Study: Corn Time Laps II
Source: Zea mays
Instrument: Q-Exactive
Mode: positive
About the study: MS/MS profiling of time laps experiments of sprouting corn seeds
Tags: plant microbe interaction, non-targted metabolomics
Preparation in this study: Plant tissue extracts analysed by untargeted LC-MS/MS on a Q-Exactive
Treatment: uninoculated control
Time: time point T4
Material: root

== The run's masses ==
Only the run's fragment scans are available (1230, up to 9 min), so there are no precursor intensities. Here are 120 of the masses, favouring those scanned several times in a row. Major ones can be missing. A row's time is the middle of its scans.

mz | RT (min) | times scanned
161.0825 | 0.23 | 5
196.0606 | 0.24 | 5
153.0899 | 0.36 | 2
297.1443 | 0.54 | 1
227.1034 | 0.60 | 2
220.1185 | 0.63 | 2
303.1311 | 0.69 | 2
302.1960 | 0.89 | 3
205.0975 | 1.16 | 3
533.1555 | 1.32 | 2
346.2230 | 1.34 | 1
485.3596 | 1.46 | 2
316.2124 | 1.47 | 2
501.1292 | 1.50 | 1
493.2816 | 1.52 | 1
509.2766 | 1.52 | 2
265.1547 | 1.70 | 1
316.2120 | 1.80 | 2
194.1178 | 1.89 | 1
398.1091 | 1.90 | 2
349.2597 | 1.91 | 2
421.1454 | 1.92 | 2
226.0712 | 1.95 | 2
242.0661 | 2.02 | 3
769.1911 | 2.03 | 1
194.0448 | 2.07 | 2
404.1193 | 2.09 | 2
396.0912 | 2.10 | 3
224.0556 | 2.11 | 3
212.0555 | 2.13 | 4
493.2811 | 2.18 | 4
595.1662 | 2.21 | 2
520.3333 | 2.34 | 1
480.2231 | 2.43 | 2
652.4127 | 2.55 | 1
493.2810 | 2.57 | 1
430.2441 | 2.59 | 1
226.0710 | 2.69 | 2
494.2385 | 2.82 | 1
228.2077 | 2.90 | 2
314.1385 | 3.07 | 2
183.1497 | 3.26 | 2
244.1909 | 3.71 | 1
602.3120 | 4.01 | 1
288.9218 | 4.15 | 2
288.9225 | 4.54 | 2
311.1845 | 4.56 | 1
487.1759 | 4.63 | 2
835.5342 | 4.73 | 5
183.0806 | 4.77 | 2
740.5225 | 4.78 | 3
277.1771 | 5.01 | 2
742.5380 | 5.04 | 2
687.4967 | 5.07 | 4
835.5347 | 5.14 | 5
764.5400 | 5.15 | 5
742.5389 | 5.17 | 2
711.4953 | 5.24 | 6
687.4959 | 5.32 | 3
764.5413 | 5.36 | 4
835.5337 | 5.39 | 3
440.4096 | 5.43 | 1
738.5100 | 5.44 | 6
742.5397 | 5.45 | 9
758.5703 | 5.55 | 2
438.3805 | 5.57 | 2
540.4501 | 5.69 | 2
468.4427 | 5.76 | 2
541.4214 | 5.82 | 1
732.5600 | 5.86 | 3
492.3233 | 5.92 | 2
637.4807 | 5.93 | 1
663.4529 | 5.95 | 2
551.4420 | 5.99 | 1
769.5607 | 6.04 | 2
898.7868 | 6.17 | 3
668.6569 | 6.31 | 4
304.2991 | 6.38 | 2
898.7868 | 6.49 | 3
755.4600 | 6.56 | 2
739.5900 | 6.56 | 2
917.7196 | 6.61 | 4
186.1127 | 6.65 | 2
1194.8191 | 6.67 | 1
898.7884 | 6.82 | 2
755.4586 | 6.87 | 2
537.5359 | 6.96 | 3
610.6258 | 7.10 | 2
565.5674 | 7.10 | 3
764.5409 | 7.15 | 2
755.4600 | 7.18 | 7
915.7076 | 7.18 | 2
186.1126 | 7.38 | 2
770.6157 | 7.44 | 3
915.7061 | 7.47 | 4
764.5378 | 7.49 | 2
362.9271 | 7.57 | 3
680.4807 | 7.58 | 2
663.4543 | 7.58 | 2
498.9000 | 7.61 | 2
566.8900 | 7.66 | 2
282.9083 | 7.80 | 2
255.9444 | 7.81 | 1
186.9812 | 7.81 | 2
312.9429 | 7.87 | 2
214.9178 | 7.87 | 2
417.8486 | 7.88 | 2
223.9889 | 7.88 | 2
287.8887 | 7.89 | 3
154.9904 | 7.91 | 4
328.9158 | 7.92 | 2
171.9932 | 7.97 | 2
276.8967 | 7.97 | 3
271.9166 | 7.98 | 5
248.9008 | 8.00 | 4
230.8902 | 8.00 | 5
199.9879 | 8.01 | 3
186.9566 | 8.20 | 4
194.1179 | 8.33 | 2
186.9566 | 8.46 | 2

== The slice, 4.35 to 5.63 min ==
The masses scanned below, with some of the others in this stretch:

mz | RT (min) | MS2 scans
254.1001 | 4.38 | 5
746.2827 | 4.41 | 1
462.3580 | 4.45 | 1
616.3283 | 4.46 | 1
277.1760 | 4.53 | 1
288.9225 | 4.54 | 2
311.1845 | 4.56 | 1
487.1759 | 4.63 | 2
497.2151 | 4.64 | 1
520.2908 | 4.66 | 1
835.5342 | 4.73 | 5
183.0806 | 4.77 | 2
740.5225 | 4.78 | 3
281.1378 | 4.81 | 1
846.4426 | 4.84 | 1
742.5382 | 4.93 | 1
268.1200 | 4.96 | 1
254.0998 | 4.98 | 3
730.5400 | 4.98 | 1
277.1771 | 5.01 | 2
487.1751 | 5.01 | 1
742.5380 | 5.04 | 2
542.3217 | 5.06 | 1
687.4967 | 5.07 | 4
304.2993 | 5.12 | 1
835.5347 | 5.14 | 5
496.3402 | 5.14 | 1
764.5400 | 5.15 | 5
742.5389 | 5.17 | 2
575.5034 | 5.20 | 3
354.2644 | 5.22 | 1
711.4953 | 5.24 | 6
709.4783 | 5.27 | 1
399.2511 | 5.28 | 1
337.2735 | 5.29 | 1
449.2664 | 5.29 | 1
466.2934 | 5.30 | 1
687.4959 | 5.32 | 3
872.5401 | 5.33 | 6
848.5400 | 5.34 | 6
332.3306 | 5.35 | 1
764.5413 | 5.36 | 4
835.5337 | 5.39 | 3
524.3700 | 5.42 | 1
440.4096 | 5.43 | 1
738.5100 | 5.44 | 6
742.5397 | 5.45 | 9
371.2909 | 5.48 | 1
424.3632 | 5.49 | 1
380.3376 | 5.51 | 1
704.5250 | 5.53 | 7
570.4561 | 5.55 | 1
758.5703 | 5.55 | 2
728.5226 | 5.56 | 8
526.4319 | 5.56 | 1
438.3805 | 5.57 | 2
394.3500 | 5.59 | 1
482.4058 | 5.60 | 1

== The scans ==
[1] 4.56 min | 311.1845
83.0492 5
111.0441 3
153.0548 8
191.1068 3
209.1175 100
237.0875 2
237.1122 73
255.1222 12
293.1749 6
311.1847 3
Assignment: C17H27O5+; most likely C17H26O5 as [M+H]+. No structure assigned.
Peak formulas, by exact mass:
  83.0492 = C5H7O+
  153.0548 = C8H9O3+ (C9H18O2 lost)
  209.1175 = C12H17O3+ (C5H10O2 lost)
  237.1122 = C13H17O4+ (C4H10O lost)
  255.1222 = C13H19O5+ (C4H8 lost)
  293.1749 = C17H25O4+ (H2O lost)
  311.1847 = C17H27O5+ (precursor)

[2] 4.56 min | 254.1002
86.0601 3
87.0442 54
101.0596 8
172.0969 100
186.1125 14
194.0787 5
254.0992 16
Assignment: Tentatively 2-[acetyl(2-acetyloxyethyl)amino]ethyl acetate, CC(=O)OCCN(CCOC(C)=O)C(C)=O (C10H17NO5, [M+Na]+). Likely class: Carboxylic acids and derivatives.
Peak formulas, by exact mass:
  87.0442 = C4H7O2+ (C6H10NNaO3 lost)
  101.0596 = C5H9O2+ (C5H8NNaO3 lost)
  172.0969 = C8H14NO3+ (C2H3NaO2 lost)
  186.1125 = C9H16NO3+ (CHNaO2 lost)
  194.0787 = C8H13NNaO3+ (C2H4O2 lost)
  254.0992 = C10H17NNaO5+ (precursor)
Structure candidates for C10H17NO5 [M+Na]+, most likely first:
  2-[acetyl(2-acetyloxyethyl)amino]ethyl acetate, CC(=O)OCCN(CCOC(C)=O)C(C)=O (0.65)
  not listed (0.35)

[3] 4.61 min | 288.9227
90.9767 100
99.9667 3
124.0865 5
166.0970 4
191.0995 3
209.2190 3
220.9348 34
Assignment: Reads as inorganic or metal-containing ion.

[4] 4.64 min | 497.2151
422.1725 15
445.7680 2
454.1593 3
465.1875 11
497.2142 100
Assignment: Tentative composition C26H34NaO8+.

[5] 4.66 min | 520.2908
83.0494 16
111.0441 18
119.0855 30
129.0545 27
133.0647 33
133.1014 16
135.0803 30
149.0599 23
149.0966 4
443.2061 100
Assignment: C28H42NO8+; most likely C28H38O8 as [M+NH4]+. No structure assigned.
Peak formulas, by exact mass:
  83.0494 = C5H7O+
  111.0441 = C6H7O2+
  119.0855 = C9H11+
  129.0545 = C6H9O3+
  133.0647 = C9H9O+
  133.1014 = C10H13+
  135.0803 = C9H11O+
  149.0599 = C9H9O2+
  149.0966 = C10H13O+
  443.2061 = C25H31O7+

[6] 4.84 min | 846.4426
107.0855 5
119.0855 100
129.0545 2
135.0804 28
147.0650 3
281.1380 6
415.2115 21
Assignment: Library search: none. No confident formula. By mass alone: 119.0855 C9H11+, 107.0855 C8H11+.

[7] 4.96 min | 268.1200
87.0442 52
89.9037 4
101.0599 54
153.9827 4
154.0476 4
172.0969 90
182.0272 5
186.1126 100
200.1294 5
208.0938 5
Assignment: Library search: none. No confident formula. By mass alone: 172.0969 C8H14NO3+, 101.0599 C5H9O2+, 87.0442 C4H7O2+.

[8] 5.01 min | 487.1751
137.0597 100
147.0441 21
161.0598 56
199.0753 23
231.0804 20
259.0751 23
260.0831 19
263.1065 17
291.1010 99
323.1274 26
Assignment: C29H27O7+; most likely C29H26O7 as [M+H]+. No structure assigned.
Peak formulas, by exact mass:
  137.0597 = C8H9O2+
  147.0441 = C9H7O2+
  161.0598 = C10H9O2+
  199.0753 = C13H11O2+
  231.0804 = C17H11O+
  259.0751 = C18H11O2+
  260.0831 = C18H12O2+•
  263.1065 = C18H15O2+
  291.1010 = C19H15O3+ (C10H12O4 lost)
  323.1274 = C20H19O4+ (C9H8O3 lost)

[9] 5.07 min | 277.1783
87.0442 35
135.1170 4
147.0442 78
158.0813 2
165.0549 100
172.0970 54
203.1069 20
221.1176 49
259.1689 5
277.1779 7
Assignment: [M+H]+ of C17H24O3, probably 3,5-Di-tert-butyl-4-hydroxycinnamic acid, (E)-, CC(C)(C)c1cc(C=CC(=O)O)cc(C(C)(C)C)c1O. Likely class: Cinnamic acids and derivatives.
Peak formulas, by exact mass:
  87.0442 = C4H7O2+ (C13H18O lost)
  135.1170 = C10H15+ (C7H10O3 lost)
  147.0442 = C9H7O2+ coumaroyl acylium
  165.0549 = C9H9O3+ (C8H16 lost)
  203.1069 = C13H15O2+ (C4H10O lost)
  221.1176 = C13H17O3+ (C4H8 lost)
  259.1689 = C17H23O2+ (H2O lost)
  277.1779 = C17H25O3+ (precursor)
Structure candidates for C17H24O3 [M+H]+, most likely first:
  3,5-Di-tert-butyl-4-hydroxycinnamic acid, (E)-, CC(C)(C)c1cc(C=CC(=O)O)cc(C(C)(C)C)c1O (0.71)
  not listed (0.29)

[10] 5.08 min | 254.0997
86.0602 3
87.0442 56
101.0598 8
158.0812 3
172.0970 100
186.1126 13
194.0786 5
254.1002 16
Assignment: Tentatively 2-[acetyl(2-acetyloxyethyl)amino]ethyl acetate, CC(=O)OCCN(CCOC(C)=O)C(C)=O (C10H17NO5, [M+Na]+). Likely class: Carboxylic acids and derivatives.
Peak formulas, by exact mass:
  87.0442 = C4H7O2+ (C6H10NNaO3 lost)
  101.0598 = C5H9O2+ (C5H8NNaO3 lost)
  172.0970 = C8H14NO3+ (C2H3NaO2 lost)
  186.1126 = C9H16NO3+ (CHNaO2 lost)
  194.0786 = C8H13NNaO3+ (C2H4O2 lost)
  254.1002 = C10H17NNaO5+ (precursor)
Structure candidates for C10H17NO5 [M+Na]+, most likely first:
  2-[acetyl(2-acetyloxyethyl)amino]ethyl acetate, CC(=O)OCCN(CCOC(C)=O)C(C)=O (0.65)
  not listed (0.35)

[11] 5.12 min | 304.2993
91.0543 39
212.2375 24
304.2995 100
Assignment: [M]+ of C21H38N: Benzododecinium, CCCCCCCCCCCC[N+](C)(C)Cc1ccccc1, or an isomer much like it.
Peak formulas, by exact mass:
  91.0543 = C7H7+
  212.2375 = C14H30N+ (C7H8 lost)
  304.2995 = C21H38N+ (precursor)

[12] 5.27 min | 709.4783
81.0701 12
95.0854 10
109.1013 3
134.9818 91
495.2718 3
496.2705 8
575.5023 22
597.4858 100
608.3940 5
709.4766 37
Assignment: C38H71NaO8P+; most likely C38H71O8P as [M+Na]+. No structure assigned. Likely class: Glycerophospholipids.
Peak formulas, by exact mass:
  81.0701 = C6H9+
  95.0854 = C7H11+
  134.9818 = CH5NaO4P+
  709.4766 = C38H71NaO8P+ (precursor)

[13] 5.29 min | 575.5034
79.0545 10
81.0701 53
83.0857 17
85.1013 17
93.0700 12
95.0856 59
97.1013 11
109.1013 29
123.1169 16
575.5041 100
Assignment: Tentative composition C37H67O4+. The call may need more than this one scan.
Peak formulas, by exact mass:
  79.0545 = C6H7+
  81.0701 = C6H9+
  83.0857 = C6H11+
  85.1013 = C6H13+
  93.0700 = C7H9+
  95.0856 = C7H11+
  97.1013 = C7H13+
  109.1013 = C8H13+
  123.1169 = C9H15+
  575.5041 = C37H67O4+ (precursor)

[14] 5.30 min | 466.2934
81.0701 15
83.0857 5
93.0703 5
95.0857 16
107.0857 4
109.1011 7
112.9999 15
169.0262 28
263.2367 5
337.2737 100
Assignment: Tentatively CCCCCC=CCC=CCCCCCCCC(=O)OCC(O)COP(=O)(O)OC or a related isomer (C22H41O7P, [M+NH4]+). Likely class: Glycerophospholipids.
Peak formulas, by exact mass:
  81.0701 = C6H9+
  83.0857 = C6H11+
  93.0703 = C7H9+
  95.0857 = C7H11+
  107.0857 = C8H11+
  109.1011 = C8H13+
  112.9999 = CH6O4P+
  169.0262 = C4H10O5P+
  263.2367 = C18H31O+
  337.2737 = C21H37O3+

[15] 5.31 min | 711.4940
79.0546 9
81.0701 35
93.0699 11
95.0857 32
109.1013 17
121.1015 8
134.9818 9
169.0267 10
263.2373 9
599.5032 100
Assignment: Tentatively CCCCCC=CCC=CCCCCCCCC(=O)OCC(COP(=O)(O)OC)OC(=O)CCCCCCCC=CCC=CCCCCC or a related isomer (C40H71O8P, [M+H]+). Likely class: Glycerophospholipids.
Peak formulas, by exact mass:
  79.0546 = C6H7+
  81.0701 = C6H9+
  93.0699 = C7H9+
  95.0857 = C7H11+
  109.1013 = C8H13+
  121.1015 = C9H13+
  169.0267 = C4H10O5P+
  263.2373 = C18H31O+
  599.5032 = C39H67O4+ (CH5O4P lost)

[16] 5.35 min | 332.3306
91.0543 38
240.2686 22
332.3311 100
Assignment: [M]+ of C23H42N: Benzyl-dimethyl-tetradecylammonium, CCCCCCCCCCCCCC[N+](C)(C)Cc1ccccc1, or an isomer much like it. Likely class: Benzene and substituted derivatives.
Peak formulas, by exact mass:
  91.0543 = C7H7+
  240.2686 = C16H34N+ (C7H8 lost)
  332.3311 = C23H42N+ (precursor)

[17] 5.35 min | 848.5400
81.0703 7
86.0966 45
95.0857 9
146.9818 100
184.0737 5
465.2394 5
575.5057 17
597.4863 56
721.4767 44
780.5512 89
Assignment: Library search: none. No confident formula. By mass alone: 95.0857 C7H11+, 86.0966 C5H12N+, 81.0703 C6H9+.

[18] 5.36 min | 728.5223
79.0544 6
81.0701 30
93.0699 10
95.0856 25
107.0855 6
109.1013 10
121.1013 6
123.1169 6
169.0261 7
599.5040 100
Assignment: [M+NH4]+ of C40H71O8P; probably CCCCCC=CCC=CCCCCCCCC(=O)OCC(COP(=O)(O)OC)OC(=O)CCCCCCCC=CCC=CCCCCC or a near isomer. Likely class: Glycerophospholipids.
Peak formulas, by exact mass:
  79.0544 = C6H7+
  81.0701 = C6H9+
  93.0699 = C7H9+
  95.0856 = C7H11+
  107.0855 = C8H11+
  109.1013 = C8H13+
  121.1013 = C9H13+
  123.1169 = C9H15+
  169.0261 = C4H10O5P+
  599.5040 = C39H67O4+

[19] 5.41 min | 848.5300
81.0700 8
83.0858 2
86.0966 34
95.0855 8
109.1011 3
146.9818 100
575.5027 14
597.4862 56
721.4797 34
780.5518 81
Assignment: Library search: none. No confident formula. By mass alone: 95.0855 C7H11+, 86.0966 C5H12N+, 81.0700 C6H9+.

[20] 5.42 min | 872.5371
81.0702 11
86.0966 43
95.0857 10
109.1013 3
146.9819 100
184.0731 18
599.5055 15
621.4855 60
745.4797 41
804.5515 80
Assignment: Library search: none. No confident formula. By mass alone: 95.0857 C7H11+, 86.0966 C5H12N+, 81.0702 C6H9+.

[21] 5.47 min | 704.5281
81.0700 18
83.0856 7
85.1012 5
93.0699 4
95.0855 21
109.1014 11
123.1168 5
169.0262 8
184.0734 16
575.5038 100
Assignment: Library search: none. Ranked ion formulas (unconfirmed): C38H74NO10+ 0.20. By mass alone: 123.1168 C9H15+, 109.1014 C8H13+, 95.0855 C7H11+, 85.1012 C6H13+, 83.0856 C6H11+, 81.0700 C6H9+.

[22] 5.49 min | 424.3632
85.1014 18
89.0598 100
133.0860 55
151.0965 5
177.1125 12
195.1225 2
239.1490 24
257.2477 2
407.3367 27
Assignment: [M+NH4]+ of C22H46O6; probably Laureth-5, CCCCCCCCCCCCOCCOCCOCCOCCOCCO or a near isomer. Likely class: Organooxygen compounds.
Peak formulas, by exact mass:
  85.1014 = C6H13+
  151.0965 = C6H15O4+
  239.1490 = C10H23O6+ (C12H27N lost)
  407.3367 = C22H47O6+ (NH3 lost)

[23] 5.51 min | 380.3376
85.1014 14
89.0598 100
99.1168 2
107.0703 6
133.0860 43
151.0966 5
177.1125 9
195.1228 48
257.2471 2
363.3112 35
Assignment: [M+NH4]+ of C20H42O5; probably 3,6,9,12-Tetraoxatetracosan-1-ol, CCCCCCCCCCCCOCCOCCOCCOCCO or a near isomer. Likely class: Organooxygen compounds.
Peak formulas, by exact mass:
  85.1014 = C6H13+
  107.0703 = C4H11O3+
  151.0966 = C6H15O4+
  195.1228 = C8H19O5+ (C12H27N lost)
  363.3112 = C20H43O5+ (NH3 lost)

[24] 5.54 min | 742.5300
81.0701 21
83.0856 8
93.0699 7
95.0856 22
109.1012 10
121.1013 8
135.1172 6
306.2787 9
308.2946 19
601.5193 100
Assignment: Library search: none. No confident formula. By mass alone: 135.1172 C10H15+, 121.1013 C9H13+, 109.1012 C8H13+, 95.0856 C7H11+, 93.0699 C7H9+, 83.0856 C6H11+, 81.0701 C6H9+.

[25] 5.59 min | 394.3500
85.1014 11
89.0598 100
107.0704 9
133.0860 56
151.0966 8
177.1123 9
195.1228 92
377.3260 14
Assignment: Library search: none. No confident formula. By mass alone: 133.0860 C6H13O3+, 107.0704 C4H11O3+, 89.0598 C4H9O2+, 85.1014 C6H13+.

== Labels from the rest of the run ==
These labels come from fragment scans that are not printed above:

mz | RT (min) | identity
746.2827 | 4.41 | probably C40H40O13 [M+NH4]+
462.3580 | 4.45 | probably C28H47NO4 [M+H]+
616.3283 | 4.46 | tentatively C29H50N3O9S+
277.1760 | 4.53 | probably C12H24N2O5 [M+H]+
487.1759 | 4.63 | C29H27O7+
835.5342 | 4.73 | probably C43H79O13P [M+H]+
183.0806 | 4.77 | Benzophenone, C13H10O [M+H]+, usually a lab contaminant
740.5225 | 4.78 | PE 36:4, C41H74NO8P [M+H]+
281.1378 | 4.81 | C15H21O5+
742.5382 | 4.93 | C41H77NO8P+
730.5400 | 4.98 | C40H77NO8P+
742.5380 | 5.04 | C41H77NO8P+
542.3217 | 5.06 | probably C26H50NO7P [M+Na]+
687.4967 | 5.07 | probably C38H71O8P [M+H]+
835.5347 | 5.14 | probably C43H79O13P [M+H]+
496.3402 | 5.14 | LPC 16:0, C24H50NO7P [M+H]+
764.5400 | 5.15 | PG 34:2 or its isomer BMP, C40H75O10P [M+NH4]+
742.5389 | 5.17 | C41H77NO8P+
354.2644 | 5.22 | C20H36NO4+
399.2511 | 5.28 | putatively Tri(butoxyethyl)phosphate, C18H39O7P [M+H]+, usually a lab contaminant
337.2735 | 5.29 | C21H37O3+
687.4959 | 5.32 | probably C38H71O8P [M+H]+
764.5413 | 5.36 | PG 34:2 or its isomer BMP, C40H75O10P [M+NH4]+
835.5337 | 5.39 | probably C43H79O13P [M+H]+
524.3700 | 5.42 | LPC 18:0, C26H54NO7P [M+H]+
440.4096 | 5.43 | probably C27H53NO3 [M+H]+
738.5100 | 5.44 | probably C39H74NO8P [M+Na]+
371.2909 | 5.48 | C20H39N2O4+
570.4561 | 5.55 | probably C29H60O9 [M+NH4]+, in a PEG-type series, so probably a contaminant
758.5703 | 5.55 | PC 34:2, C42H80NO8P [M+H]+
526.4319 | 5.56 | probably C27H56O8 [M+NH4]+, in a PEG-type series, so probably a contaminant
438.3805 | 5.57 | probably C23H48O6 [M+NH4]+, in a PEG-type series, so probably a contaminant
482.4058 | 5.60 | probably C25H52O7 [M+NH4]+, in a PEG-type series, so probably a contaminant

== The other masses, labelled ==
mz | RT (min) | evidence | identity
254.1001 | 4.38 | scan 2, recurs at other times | tentatively 2-[acetyl(2-acetyloxyethyl)amino]ethyl acetate, C10H17NO5 [M+Na]+, usually a lab contaminant (perhaps background, or a peak's tail)
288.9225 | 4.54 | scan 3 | probably an inorganic or metal-containing ion
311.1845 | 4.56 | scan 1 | probably C17H26O5 [M+H]+
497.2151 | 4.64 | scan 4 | tentatively C26H34NaO8+
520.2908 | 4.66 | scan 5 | probably C28H38O8 [M+NH4]+
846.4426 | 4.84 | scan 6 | unlabelled
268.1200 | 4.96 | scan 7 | unlabelled
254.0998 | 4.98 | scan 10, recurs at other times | tentatively 2-[acetyl(2-acetyloxyethyl)amino]ethyl acetate, C10H17NO5 [M+Na]+, usually a lab contaminant (perhaps background, or a peak's tail)
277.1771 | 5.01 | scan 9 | likely 3,5-Di-tert-butyl-4-hydroxycinnamic acid, (E)-, C17H24O3 [M+H]+, usually a lab contaminant
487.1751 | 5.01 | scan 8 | probably C29H26O7 [M+H]+
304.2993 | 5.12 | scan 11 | Benzododecinium or an isomer, C21H38N [M]+, usually a lab contaminant
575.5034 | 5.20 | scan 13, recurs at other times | tentatively C37H67O4+ (perhaps background, or a peak's tail)
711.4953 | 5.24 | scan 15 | tentatively CCCCCC=CCC=CCCCCCCCC(=O)OCC(COP(=O)(O)OC)OC(=O)CCCCCCCC=CCC=CCCCCC or an isomer, C40H71O8P [M+H]+
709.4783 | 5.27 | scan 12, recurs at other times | probably C38H71O8P [M+Na]+ (perhaps background, or a peak's tail)
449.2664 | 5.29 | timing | probably [M+H]+ of the molecule that gives 466.2934 (tentatively CCCCCC=CCC=CCCCCCCCC(=O)OCC(O)COP(=O)(O)OC or an isomer)
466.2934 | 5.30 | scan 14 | tentatively CCCCCC=CCC=CCCCCCCCC(=O)OCC(O)COP(=O)(O)OC or an isomer, C22H41O7P [M+NH4]+
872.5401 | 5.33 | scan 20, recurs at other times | unlabelled (perhaps background, or a peak's tail)
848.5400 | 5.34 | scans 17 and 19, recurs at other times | unlabelled (perhaps background, or a peak's tail)
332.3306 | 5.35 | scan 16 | Benzyl-dimethyl-tetradecylammonium or an isomer, C23H42N [M]+, usually a lab contaminant
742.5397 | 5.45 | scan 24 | unlabelled
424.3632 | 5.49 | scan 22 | likely Laureth-5 or an isomer, C22H46O6 [M+NH4]+, usually a lab contaminant
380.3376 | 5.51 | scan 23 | likely 3,6,9,12-Tetraoxatetracosan-1-ol or an isomer, C20H42O5 [M+NH4]+, usually a lab contaminant
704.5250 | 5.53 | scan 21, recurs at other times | unlabelled (perhaps background, or a peak's tail)
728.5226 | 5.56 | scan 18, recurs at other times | likely CCCCCC=CCC=CCCCCCCCC(=O)OCC(COP(=O)(O)OC)OC(=O)CCCCCCCC=CCC=CCCCCC or an isomer, C40H71O8P [M+NH4]+ (perhaps background, or a peak's tail)
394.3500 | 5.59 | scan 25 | unlabelled

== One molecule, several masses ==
- At 5.30 min, 2 masses probably come from one molecule, tentatively CCCCCC=CCC=CCCCCCCCC(=O)OCC(O)COP(=O)(O)OC or an isomer (C22H41O7P): 466.2934 [M+NH4]+ and 449.2664 [M+H]+.